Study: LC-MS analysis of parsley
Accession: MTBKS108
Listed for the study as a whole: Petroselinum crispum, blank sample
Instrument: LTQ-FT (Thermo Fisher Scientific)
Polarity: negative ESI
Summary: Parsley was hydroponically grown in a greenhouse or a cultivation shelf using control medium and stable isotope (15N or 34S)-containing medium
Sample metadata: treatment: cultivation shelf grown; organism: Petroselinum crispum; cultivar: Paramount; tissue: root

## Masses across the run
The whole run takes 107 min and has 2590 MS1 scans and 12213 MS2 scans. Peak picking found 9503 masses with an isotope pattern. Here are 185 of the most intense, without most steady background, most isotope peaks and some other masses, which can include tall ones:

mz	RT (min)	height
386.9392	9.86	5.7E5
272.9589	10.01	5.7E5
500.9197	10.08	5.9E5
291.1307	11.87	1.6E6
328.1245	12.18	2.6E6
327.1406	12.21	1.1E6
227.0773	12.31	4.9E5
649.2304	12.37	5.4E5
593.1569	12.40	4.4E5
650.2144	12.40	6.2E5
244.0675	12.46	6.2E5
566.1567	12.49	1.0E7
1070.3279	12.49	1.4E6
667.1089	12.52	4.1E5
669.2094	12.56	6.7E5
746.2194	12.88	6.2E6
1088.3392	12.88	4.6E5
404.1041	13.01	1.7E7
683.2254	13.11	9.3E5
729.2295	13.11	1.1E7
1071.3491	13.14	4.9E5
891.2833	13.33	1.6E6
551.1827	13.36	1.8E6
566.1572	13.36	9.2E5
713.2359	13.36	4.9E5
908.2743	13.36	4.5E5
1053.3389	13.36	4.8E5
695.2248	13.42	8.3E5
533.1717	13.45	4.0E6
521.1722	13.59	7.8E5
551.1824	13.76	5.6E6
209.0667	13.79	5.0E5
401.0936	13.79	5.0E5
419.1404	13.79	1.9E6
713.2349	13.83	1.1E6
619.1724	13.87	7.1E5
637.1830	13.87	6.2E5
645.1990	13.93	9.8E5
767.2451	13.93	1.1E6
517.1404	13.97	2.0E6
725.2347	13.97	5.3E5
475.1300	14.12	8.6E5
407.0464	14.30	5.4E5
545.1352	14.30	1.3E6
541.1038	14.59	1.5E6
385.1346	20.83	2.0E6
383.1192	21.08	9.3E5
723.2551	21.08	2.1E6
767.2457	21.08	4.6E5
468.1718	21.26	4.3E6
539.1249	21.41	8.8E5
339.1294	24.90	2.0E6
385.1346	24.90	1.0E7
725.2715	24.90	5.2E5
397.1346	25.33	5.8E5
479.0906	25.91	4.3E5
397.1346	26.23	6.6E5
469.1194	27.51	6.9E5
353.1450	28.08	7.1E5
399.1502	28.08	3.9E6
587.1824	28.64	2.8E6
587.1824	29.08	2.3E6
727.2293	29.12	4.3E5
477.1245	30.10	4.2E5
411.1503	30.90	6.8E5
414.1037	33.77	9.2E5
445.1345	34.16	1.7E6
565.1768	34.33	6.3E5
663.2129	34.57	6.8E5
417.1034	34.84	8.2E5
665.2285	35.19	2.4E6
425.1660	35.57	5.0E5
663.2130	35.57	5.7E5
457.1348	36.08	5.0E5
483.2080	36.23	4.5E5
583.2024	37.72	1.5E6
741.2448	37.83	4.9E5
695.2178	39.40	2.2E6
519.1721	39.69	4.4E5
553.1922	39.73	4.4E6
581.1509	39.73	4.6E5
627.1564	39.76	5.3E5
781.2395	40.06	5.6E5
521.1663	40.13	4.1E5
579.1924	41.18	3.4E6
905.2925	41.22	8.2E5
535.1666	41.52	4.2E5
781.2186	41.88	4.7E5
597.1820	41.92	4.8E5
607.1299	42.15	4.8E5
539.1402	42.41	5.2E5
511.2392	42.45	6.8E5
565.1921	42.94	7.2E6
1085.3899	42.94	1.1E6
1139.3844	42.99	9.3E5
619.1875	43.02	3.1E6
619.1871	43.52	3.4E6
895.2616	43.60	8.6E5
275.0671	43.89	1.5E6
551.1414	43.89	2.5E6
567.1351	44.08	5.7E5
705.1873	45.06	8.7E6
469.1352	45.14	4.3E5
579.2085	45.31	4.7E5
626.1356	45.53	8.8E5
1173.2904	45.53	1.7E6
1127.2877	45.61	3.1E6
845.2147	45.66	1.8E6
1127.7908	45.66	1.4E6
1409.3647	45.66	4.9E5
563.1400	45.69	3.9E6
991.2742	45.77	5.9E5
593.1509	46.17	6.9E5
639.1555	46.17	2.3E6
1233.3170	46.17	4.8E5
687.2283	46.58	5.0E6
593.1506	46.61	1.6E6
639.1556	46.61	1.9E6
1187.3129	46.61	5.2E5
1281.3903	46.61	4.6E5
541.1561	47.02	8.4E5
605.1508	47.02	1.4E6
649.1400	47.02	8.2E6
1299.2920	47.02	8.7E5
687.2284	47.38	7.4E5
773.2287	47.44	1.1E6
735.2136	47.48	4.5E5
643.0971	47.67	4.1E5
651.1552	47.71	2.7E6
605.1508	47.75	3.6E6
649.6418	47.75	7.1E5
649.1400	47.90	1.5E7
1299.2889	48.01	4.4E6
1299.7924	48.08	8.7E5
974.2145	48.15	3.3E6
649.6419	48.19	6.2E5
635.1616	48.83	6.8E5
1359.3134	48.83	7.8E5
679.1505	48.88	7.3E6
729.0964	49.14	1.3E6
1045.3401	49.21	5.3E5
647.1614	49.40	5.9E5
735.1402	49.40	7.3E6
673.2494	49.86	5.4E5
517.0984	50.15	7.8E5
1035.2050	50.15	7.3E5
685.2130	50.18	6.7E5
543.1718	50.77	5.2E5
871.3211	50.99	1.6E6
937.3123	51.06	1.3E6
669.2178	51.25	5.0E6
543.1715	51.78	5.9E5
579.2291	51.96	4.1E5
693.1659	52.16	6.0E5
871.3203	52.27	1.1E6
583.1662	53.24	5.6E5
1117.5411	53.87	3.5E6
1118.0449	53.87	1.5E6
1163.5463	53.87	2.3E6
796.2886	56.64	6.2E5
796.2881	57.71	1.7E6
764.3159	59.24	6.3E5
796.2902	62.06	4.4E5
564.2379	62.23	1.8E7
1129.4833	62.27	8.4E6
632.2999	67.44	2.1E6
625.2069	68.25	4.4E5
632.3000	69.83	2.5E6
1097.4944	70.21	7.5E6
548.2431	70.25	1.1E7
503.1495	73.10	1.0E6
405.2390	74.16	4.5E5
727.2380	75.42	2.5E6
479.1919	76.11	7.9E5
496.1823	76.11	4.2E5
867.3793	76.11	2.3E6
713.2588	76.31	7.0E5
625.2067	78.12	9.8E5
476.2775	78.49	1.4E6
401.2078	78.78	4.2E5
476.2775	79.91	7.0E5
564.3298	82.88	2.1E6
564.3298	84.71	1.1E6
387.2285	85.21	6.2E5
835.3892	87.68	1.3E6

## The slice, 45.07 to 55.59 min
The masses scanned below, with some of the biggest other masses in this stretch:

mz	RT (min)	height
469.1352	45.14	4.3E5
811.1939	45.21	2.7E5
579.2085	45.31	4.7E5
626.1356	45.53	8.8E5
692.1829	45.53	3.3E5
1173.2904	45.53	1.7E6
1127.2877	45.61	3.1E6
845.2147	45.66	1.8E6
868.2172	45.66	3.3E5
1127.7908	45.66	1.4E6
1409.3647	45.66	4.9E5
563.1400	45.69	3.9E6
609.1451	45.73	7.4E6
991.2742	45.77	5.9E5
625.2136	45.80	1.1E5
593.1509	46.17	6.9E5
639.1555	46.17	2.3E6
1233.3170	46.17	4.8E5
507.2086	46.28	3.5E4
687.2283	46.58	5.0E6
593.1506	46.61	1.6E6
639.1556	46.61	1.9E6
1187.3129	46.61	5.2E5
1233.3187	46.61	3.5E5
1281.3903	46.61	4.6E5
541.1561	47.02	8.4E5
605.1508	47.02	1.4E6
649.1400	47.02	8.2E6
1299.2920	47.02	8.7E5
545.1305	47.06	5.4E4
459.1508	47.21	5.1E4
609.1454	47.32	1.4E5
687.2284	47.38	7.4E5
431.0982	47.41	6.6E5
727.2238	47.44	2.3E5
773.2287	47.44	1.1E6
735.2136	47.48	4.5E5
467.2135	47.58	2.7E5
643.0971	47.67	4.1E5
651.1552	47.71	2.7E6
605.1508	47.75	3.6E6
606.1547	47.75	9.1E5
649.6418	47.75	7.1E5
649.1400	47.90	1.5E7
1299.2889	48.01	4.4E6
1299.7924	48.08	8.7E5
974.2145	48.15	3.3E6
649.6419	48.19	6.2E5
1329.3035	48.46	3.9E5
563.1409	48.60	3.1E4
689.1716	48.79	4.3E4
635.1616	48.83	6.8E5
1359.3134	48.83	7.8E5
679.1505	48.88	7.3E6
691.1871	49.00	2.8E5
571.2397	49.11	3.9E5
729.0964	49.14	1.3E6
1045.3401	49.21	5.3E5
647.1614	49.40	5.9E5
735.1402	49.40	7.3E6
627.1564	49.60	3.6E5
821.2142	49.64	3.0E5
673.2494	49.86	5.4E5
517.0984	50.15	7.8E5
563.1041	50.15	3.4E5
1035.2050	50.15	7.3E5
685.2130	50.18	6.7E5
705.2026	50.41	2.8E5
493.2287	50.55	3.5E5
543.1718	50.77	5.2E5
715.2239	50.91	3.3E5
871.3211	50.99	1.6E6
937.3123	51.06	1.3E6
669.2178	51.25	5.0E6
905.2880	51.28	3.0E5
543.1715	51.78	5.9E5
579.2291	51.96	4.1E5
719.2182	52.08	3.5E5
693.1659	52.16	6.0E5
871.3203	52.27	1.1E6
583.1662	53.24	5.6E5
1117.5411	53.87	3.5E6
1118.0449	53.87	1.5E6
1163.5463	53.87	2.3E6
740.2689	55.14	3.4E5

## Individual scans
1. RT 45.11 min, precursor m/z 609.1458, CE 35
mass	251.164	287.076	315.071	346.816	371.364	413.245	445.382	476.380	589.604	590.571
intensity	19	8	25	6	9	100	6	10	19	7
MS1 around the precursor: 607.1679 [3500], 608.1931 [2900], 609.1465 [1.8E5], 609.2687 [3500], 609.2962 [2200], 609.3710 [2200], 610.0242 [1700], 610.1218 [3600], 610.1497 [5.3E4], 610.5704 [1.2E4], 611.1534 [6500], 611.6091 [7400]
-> Ion formula C27H29O16-; adduct and structure open. Much of the strong signal is not assigned to this ion.

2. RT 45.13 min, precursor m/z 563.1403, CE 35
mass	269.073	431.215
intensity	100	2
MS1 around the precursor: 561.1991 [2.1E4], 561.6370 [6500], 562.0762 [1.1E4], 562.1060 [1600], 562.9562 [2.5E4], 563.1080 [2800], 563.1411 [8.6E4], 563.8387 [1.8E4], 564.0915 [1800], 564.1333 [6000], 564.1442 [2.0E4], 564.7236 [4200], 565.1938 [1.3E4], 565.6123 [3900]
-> Best ion formula, uncertain: C26H27O14-. A better scan would help confirm this. Much of the strong signal is not assigned to this ion.

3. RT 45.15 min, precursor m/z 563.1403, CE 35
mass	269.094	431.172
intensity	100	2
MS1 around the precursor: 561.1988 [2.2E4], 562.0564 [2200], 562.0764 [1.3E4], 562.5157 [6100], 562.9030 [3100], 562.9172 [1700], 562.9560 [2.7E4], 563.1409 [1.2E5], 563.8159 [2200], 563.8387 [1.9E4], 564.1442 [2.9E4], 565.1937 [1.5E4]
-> Best ion formula, uncertain: C26H27O14-. A better scan would help confirm this. Much of the strong signal is not assigned to this ion.

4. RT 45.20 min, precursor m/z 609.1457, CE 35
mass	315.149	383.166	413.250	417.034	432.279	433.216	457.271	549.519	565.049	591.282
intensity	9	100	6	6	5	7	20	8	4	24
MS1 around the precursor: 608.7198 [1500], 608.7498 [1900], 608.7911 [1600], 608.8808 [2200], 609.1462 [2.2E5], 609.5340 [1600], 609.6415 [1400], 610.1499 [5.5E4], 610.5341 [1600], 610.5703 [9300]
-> Appears at about the same time as scan 2, and together they fit one molecule, C26H28O14, as [M-H]- there and [M+HCOO]- here. That would make the ion C27H29O16-.

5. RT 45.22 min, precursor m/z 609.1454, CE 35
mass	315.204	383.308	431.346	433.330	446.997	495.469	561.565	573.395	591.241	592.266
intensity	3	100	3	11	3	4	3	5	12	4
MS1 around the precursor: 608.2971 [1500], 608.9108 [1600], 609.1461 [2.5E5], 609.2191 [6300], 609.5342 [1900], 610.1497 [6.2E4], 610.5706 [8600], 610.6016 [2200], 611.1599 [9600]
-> Comes out with scan 2, and the two masses fit one molecule, C26H28O14, as [M-H]- there and [M+HCOO]- here. The ion is then C27H29O16-.

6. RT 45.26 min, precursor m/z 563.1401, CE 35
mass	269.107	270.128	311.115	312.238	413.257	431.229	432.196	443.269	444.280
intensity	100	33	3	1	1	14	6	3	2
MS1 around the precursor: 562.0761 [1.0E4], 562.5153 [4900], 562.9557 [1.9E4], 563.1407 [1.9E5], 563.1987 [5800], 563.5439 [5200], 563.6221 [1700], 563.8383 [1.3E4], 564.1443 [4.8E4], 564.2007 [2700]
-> Ion formula C26H27O14-; adduct and structure open. A better scan would help confirm this. Much of the strong signal is not assigned to this ion.

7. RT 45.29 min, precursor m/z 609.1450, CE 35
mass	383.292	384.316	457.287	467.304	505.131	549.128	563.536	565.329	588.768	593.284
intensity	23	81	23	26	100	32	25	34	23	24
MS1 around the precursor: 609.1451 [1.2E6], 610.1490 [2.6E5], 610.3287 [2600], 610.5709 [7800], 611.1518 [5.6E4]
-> Elutes with scan 2, and together they fit one molecule, C26H28O14, as [M-H]- there and [M+HCOO]- here. That would make the ion C27H29O16-.

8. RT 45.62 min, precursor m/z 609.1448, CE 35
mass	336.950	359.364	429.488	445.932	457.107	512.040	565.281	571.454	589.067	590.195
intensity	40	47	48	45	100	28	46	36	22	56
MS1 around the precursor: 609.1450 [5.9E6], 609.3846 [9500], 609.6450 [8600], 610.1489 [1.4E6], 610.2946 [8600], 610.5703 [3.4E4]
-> This mass peaks at the same time as that of scan 2, and the two masses fit one molecule, C26H28O14, as [M-H]- there and [M+HCOO]- here. The ion is then C27H29O16-.

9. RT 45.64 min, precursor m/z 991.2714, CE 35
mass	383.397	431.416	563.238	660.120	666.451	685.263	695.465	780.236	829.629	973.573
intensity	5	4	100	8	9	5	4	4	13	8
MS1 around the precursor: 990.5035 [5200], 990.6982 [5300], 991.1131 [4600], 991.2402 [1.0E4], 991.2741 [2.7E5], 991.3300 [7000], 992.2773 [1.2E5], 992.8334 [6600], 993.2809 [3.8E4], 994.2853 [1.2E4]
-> Best ion formula, uncertain: C45H51O25-. A better scan would help confirm this.

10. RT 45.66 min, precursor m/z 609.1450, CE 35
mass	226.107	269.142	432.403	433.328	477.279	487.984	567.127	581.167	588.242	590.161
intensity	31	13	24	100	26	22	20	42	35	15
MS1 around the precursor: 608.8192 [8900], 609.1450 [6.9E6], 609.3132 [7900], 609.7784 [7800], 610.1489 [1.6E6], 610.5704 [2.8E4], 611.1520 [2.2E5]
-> This mass peaks at the same time as that of scan 2, and the two masses fit one molecule, C26H28O14, as [M-H]- there and [M+HCOO]- here. So this ion is probably C27H29O16-.

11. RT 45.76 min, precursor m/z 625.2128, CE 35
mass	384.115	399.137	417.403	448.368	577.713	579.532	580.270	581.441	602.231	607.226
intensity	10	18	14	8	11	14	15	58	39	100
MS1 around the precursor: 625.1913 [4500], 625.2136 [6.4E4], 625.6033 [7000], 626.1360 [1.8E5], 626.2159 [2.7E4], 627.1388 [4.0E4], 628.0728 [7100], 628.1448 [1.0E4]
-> Best ion formula, uncertain: C29H37O15-. This ion alone may not settle the call. Much of the strong signal is not assigned to this ion.

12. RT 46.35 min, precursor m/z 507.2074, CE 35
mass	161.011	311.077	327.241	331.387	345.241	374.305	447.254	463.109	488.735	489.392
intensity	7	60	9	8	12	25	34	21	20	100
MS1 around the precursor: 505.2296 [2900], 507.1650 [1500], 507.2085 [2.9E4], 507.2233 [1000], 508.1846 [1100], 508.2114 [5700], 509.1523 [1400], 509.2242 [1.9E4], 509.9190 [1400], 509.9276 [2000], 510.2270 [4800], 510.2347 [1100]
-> Best ion formula, uncertain: C22H35O13-. This ion alone may not settle the call. Much of the strong signal is not assigned to this ion.

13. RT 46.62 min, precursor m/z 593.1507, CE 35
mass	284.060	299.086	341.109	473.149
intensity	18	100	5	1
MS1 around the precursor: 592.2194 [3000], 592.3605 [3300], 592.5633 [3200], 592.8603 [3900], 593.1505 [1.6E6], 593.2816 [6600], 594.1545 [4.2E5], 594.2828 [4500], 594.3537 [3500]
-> Ion formula C27H29O15-; adduct and structure open.
Peak assignments: 341.109: C12H21O11-

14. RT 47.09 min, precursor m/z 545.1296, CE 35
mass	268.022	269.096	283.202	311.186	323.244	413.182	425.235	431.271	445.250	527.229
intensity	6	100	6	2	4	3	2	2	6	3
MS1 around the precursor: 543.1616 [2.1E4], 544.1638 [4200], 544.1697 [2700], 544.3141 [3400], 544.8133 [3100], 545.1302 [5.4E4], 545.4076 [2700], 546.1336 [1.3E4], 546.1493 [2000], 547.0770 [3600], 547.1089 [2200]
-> Ion formula C26H25O13-; adduct and structure open. This ion alone may not settle the call.
Peak assignments: 269.096: C20H13O-

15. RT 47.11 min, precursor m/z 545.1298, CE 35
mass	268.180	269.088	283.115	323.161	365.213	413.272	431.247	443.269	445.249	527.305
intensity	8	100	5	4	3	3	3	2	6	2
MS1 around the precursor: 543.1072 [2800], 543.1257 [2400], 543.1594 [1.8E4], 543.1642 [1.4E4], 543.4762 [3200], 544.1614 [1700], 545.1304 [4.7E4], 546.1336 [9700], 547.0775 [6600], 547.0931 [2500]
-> Ion formula C26H25O13-; adduct and structure open. This ion alone may not settle the call.

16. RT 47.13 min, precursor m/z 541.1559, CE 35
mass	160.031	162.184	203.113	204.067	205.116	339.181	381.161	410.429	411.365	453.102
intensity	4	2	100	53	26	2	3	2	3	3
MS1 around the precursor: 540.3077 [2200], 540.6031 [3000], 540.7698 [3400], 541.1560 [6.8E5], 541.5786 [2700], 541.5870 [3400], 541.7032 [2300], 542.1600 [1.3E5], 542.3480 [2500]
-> Best ion formula, uncertain: C24H29O14-. A better scan would help confirm this. Much of the strong signal is not assigned to this ion.

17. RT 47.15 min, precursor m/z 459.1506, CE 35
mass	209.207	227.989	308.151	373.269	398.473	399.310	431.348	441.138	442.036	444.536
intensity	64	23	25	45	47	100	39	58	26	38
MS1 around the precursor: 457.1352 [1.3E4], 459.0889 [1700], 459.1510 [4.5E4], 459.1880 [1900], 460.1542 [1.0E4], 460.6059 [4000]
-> Best ion formula, uncertain: C20H27O12-. Much of the strong signal is not assigned to this ion.

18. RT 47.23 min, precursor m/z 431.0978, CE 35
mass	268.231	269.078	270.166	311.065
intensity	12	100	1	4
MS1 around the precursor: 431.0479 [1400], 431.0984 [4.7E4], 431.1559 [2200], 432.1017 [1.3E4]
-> Ion formula C21H19O10-; adduct and structure open. A better scan would help confirm this. Much of the strong signal is not assigned to this ion.

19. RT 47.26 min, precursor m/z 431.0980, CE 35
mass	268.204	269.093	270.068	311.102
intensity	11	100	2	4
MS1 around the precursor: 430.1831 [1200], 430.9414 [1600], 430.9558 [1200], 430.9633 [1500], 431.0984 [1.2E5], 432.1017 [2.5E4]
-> Ion formula C21H19O10-; adduct and structure open. A better scan would help confirm this. Much of the strong signal is not assigned to this ion.

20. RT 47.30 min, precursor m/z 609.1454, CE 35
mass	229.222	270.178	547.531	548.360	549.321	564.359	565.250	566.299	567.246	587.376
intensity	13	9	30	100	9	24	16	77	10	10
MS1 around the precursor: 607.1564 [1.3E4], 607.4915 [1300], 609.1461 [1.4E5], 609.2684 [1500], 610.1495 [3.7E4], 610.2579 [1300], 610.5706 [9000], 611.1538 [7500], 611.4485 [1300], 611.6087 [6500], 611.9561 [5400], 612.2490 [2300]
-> Ion formula C27H29O16-; adduct and structure open. Much of the strong signal is not assigned to this ion.

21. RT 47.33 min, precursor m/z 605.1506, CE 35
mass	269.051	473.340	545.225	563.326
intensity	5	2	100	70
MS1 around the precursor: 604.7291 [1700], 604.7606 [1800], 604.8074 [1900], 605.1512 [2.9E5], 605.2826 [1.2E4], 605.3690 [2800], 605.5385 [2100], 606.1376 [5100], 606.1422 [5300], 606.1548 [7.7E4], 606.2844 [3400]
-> Ion formula C28H29O15-; adduct and structure open. A better scan would help confirm this. Much of the strong signal is not assigned to this ion.

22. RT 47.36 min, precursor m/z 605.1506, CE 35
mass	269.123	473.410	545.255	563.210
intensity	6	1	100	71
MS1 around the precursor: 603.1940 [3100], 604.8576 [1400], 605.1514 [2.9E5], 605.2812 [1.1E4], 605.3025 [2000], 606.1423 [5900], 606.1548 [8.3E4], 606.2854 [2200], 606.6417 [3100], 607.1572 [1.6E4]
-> Ion formula C28H29O15-; adduct and structure open. A better scan would help confirm this. Much of the strong signal is not assigned to this ion.

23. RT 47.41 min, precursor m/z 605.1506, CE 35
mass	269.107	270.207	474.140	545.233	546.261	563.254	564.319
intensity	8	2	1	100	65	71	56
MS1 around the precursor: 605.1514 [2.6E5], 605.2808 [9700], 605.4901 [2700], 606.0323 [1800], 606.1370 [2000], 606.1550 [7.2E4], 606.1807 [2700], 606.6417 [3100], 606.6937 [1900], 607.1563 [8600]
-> Ion formula C28H29O15-; adduct and structure open. A better scan would help confirm this. Much of the strong signal is not assigned to this ion.

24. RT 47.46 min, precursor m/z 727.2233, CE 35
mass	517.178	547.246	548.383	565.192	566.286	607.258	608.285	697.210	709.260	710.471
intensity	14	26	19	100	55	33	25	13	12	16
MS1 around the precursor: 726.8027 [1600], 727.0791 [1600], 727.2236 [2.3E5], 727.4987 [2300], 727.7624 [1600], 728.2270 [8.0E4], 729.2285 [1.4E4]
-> Best ion formula, uncertain: C36H39O16-.

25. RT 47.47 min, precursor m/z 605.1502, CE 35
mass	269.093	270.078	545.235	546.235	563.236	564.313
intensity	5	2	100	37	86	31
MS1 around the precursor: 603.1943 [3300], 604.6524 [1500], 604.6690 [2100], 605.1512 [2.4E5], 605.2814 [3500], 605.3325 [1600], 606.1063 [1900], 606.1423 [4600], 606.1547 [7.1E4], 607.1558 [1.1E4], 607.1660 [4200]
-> Best ion formula, uncertain: C28H29O15-. Much of the strong signal is not assigned to this ion.

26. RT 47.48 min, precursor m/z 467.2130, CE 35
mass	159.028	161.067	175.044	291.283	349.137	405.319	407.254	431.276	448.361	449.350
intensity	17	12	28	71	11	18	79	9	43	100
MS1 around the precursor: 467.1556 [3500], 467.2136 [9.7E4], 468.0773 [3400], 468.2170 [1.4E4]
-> Best ion formula, uncertain: C20H35O12-. Much of the strong signal is not assigned to this ion.

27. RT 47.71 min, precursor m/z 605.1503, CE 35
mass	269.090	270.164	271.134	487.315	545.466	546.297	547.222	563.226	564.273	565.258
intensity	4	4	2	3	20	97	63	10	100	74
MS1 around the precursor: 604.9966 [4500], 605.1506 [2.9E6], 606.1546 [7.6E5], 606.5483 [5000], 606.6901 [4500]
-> Ion formula C28H29O15-; adduct and structure open. A better scan would help confirm this. Much of the strong signal is not assigned to this ion.

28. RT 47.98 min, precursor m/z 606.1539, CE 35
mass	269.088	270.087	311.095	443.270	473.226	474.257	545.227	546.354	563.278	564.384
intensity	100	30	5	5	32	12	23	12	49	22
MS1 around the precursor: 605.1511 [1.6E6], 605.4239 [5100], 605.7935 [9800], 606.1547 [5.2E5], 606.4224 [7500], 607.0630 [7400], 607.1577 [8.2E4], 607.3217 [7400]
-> Best ion formula, uncertain: C28H29O15-. What was isolated is the M+1 isotope of that ion.

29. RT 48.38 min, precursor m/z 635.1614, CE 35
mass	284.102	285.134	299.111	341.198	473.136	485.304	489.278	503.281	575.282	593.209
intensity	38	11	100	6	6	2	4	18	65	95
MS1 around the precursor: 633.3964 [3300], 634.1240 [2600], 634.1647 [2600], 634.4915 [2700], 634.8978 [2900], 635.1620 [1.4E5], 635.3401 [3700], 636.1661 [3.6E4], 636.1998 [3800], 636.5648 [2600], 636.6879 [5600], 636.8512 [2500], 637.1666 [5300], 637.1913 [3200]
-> Ion formula C29H31O16-; adduct and structure open. A better scan would help confirm this. Much of the strong signal is not assigned to this ion.

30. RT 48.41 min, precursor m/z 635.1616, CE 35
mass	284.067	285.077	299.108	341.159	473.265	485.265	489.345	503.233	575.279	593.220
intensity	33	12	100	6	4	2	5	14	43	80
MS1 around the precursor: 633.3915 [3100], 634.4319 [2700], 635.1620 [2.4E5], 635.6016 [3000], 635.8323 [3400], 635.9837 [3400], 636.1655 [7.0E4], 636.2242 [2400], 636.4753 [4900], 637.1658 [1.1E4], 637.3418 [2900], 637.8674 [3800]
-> Ion formula C29H31O16-; adduct and structure open. A better scan would help confirm this.

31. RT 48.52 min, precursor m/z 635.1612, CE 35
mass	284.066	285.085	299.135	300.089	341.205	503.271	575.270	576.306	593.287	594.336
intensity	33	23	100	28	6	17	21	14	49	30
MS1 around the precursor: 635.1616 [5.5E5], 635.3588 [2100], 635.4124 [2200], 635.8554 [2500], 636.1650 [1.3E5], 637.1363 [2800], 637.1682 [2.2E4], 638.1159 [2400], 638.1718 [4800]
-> Ion formula C29H31O16-; adduct and structure open. A better scan would help confirm this. Much of the strong signal is not assigned to this ion.

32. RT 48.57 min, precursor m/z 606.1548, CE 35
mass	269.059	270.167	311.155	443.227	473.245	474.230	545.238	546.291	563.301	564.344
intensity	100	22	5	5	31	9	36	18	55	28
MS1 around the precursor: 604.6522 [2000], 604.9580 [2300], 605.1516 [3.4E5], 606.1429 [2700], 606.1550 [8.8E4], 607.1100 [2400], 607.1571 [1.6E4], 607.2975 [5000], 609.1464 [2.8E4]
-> Best ion formula, uncertain: C28H29O15-. What was isolated is the M+1 isotope of that ion.

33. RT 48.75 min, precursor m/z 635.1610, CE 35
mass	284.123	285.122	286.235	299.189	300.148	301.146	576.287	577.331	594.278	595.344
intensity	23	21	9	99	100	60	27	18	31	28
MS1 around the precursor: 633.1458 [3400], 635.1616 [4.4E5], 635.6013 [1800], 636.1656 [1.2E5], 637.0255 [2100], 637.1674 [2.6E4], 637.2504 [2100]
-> Best ion formula, uncertain: C29H31O16-. A better scan would help confirm this. Much of the strong signal is not assigned to this ion.

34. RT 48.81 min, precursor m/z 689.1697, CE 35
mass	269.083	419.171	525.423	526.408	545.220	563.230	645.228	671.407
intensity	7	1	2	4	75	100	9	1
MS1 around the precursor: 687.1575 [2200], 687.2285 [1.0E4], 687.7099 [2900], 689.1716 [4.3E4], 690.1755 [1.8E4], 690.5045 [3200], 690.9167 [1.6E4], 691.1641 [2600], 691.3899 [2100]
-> Ranked ion formulas (unconfirmed): C36H35O10P2-, score 0.34.

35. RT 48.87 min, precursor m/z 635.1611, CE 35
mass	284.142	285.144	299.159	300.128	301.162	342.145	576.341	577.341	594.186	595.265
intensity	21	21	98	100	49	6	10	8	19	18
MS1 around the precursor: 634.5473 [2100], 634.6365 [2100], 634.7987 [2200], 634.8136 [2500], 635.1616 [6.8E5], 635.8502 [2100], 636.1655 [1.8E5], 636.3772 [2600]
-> Best ion formula, uncertain: C29H31O16-. A better scan would help confirm this. Much of the strong signal is not assigned to this ion.

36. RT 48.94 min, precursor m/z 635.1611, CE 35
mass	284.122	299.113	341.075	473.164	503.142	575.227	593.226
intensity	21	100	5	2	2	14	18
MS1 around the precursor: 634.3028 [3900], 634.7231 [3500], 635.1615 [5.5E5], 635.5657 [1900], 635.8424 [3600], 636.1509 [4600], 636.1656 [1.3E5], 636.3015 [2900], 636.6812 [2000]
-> Best ion formula, uncertain: C29H31O16-.
Chance of each structure: Monoxerutin, CC1OC(OCC2OC(Oc3c(-c4ccc(O)c(O)c4)oc4cc(OCCO)cc(O)c4c3=O)C(O)C(O)C2O)C(O)C(O)C1O as [M-H-H2O]-, p=0.06; Multiflorin A, CC(=O)OCC1OC(OC2C(C)OC(Oc3c(-c4ccc(O)cc4)oc4cc(O)cc(O)c4c3=O)C(O)C2O)C(O)C(O)C1O as [M-H]-, p=0.04; Kaempferol 3-(6''-acetylgalactoside) 7-rhamnoside, CC(=O)OCC1OC(Oc2c(-c3ccc(O)cc3)oc3cc(OC4OC(C)C(O)C(O)C4O)cc(O)c3c2=O)C(O)C(O)C1O as [M-H]-, p=0.03; none of these, p=0.87
Peak assignments: 284.122: C21H16O-•; 299.113: C14H19O7-

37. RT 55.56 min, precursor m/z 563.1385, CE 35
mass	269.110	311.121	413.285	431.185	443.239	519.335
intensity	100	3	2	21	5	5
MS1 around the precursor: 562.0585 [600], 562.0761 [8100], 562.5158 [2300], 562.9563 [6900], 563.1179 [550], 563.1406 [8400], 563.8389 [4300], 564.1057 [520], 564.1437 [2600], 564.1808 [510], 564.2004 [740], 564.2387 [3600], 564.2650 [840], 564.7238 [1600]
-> Best ion formula, uncertain: C26H27O14-. This ion alone may not settle the call. Much of the strong signal is not assigned to this ion. The spectrum may be mixed.

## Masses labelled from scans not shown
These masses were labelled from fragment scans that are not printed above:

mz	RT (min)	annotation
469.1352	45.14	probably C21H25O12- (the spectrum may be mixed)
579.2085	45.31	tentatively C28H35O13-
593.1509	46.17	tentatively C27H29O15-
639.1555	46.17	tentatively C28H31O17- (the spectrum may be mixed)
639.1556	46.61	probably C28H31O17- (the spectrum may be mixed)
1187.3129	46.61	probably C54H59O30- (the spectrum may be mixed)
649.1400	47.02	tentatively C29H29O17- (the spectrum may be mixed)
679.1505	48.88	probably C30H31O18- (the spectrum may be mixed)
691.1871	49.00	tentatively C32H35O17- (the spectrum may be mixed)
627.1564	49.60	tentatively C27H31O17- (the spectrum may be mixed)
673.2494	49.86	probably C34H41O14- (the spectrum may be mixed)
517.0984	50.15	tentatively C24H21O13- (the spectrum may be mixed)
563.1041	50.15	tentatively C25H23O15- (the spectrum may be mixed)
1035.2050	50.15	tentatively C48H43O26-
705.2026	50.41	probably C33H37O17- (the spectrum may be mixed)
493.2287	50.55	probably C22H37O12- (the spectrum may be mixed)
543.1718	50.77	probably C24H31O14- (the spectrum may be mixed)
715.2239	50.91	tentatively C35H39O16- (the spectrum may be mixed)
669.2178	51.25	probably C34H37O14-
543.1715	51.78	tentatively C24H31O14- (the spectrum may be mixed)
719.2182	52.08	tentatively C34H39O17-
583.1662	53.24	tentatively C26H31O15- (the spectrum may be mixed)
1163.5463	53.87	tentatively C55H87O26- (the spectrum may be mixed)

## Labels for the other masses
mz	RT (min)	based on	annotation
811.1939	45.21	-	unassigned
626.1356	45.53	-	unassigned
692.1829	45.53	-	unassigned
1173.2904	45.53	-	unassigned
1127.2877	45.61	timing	probably [2M-H]- of the molecule that gives 563.1400 (tentatively C26H28O14)
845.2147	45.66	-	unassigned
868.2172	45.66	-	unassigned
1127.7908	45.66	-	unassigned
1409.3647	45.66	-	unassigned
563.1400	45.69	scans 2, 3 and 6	tentatively C26H27O14- (the spectrum may be mixed), which with 609.1451 and 1127.2877 fits [M-H]- of C26H28O14
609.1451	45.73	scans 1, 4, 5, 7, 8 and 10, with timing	probably [M+HCOO]- of the molecule that gives 563.1400 (tentatively C26H28O14)
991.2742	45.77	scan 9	tentatively C45H51O25-
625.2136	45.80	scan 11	tentatively C29H37O15- (the spectrum may be mixed)
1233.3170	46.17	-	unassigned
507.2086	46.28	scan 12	tentatively C22H35O13- (the spectrum may be mixed)
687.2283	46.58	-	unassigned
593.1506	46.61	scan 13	C27H29O15-
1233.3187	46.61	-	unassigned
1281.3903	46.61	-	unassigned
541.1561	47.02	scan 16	tentatively C24H29O14- (the spectrum may be mixed)
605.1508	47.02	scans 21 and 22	probably C28H29O15- (the spectrum may be mixed)
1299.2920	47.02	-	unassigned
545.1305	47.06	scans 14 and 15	probably C26H25O13-
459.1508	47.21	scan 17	tentatively C20H27O12- (the spectrum may be mixed)
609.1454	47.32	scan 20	probably C27H29O16- (the spectrum may be mixed)
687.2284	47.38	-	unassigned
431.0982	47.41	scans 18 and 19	probably C21H19O10- (the spectrum may be mixed)
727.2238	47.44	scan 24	tentatively C36H39O16-
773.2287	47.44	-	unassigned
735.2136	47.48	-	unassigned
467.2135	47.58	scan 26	tentatively C20H35O12- (the spectrum may be mixed)
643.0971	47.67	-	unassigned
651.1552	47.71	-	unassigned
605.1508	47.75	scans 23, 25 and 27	probably C28H29O15- (the spectrum may be mixed)
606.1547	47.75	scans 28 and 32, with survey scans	probably an isotope peak of 605.1508
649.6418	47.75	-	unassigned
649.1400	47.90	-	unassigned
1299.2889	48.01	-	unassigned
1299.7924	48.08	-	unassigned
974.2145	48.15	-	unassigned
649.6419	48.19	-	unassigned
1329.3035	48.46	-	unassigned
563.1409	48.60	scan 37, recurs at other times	tentatively C26H27O14- (the spectrum may be mixed) (perhaps background, or a peak's tail)
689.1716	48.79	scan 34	unassigned
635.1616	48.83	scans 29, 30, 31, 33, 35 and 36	probably C29H31O16- (the spectrum may be mixed)
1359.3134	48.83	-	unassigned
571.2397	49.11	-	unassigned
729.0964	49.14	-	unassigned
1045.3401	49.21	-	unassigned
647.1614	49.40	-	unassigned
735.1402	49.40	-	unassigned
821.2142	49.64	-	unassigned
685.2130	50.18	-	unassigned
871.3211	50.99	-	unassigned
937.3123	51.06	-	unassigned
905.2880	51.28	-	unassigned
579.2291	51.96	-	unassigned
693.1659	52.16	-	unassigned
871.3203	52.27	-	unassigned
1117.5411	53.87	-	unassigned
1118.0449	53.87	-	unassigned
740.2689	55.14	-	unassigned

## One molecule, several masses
- At 45.69 min, 3 masses probably come from one molecule, C26H28O14: 563.1400 [M-H]-, 609.1451 [M+HCOO]- and 1127.2877 [2M-H]-.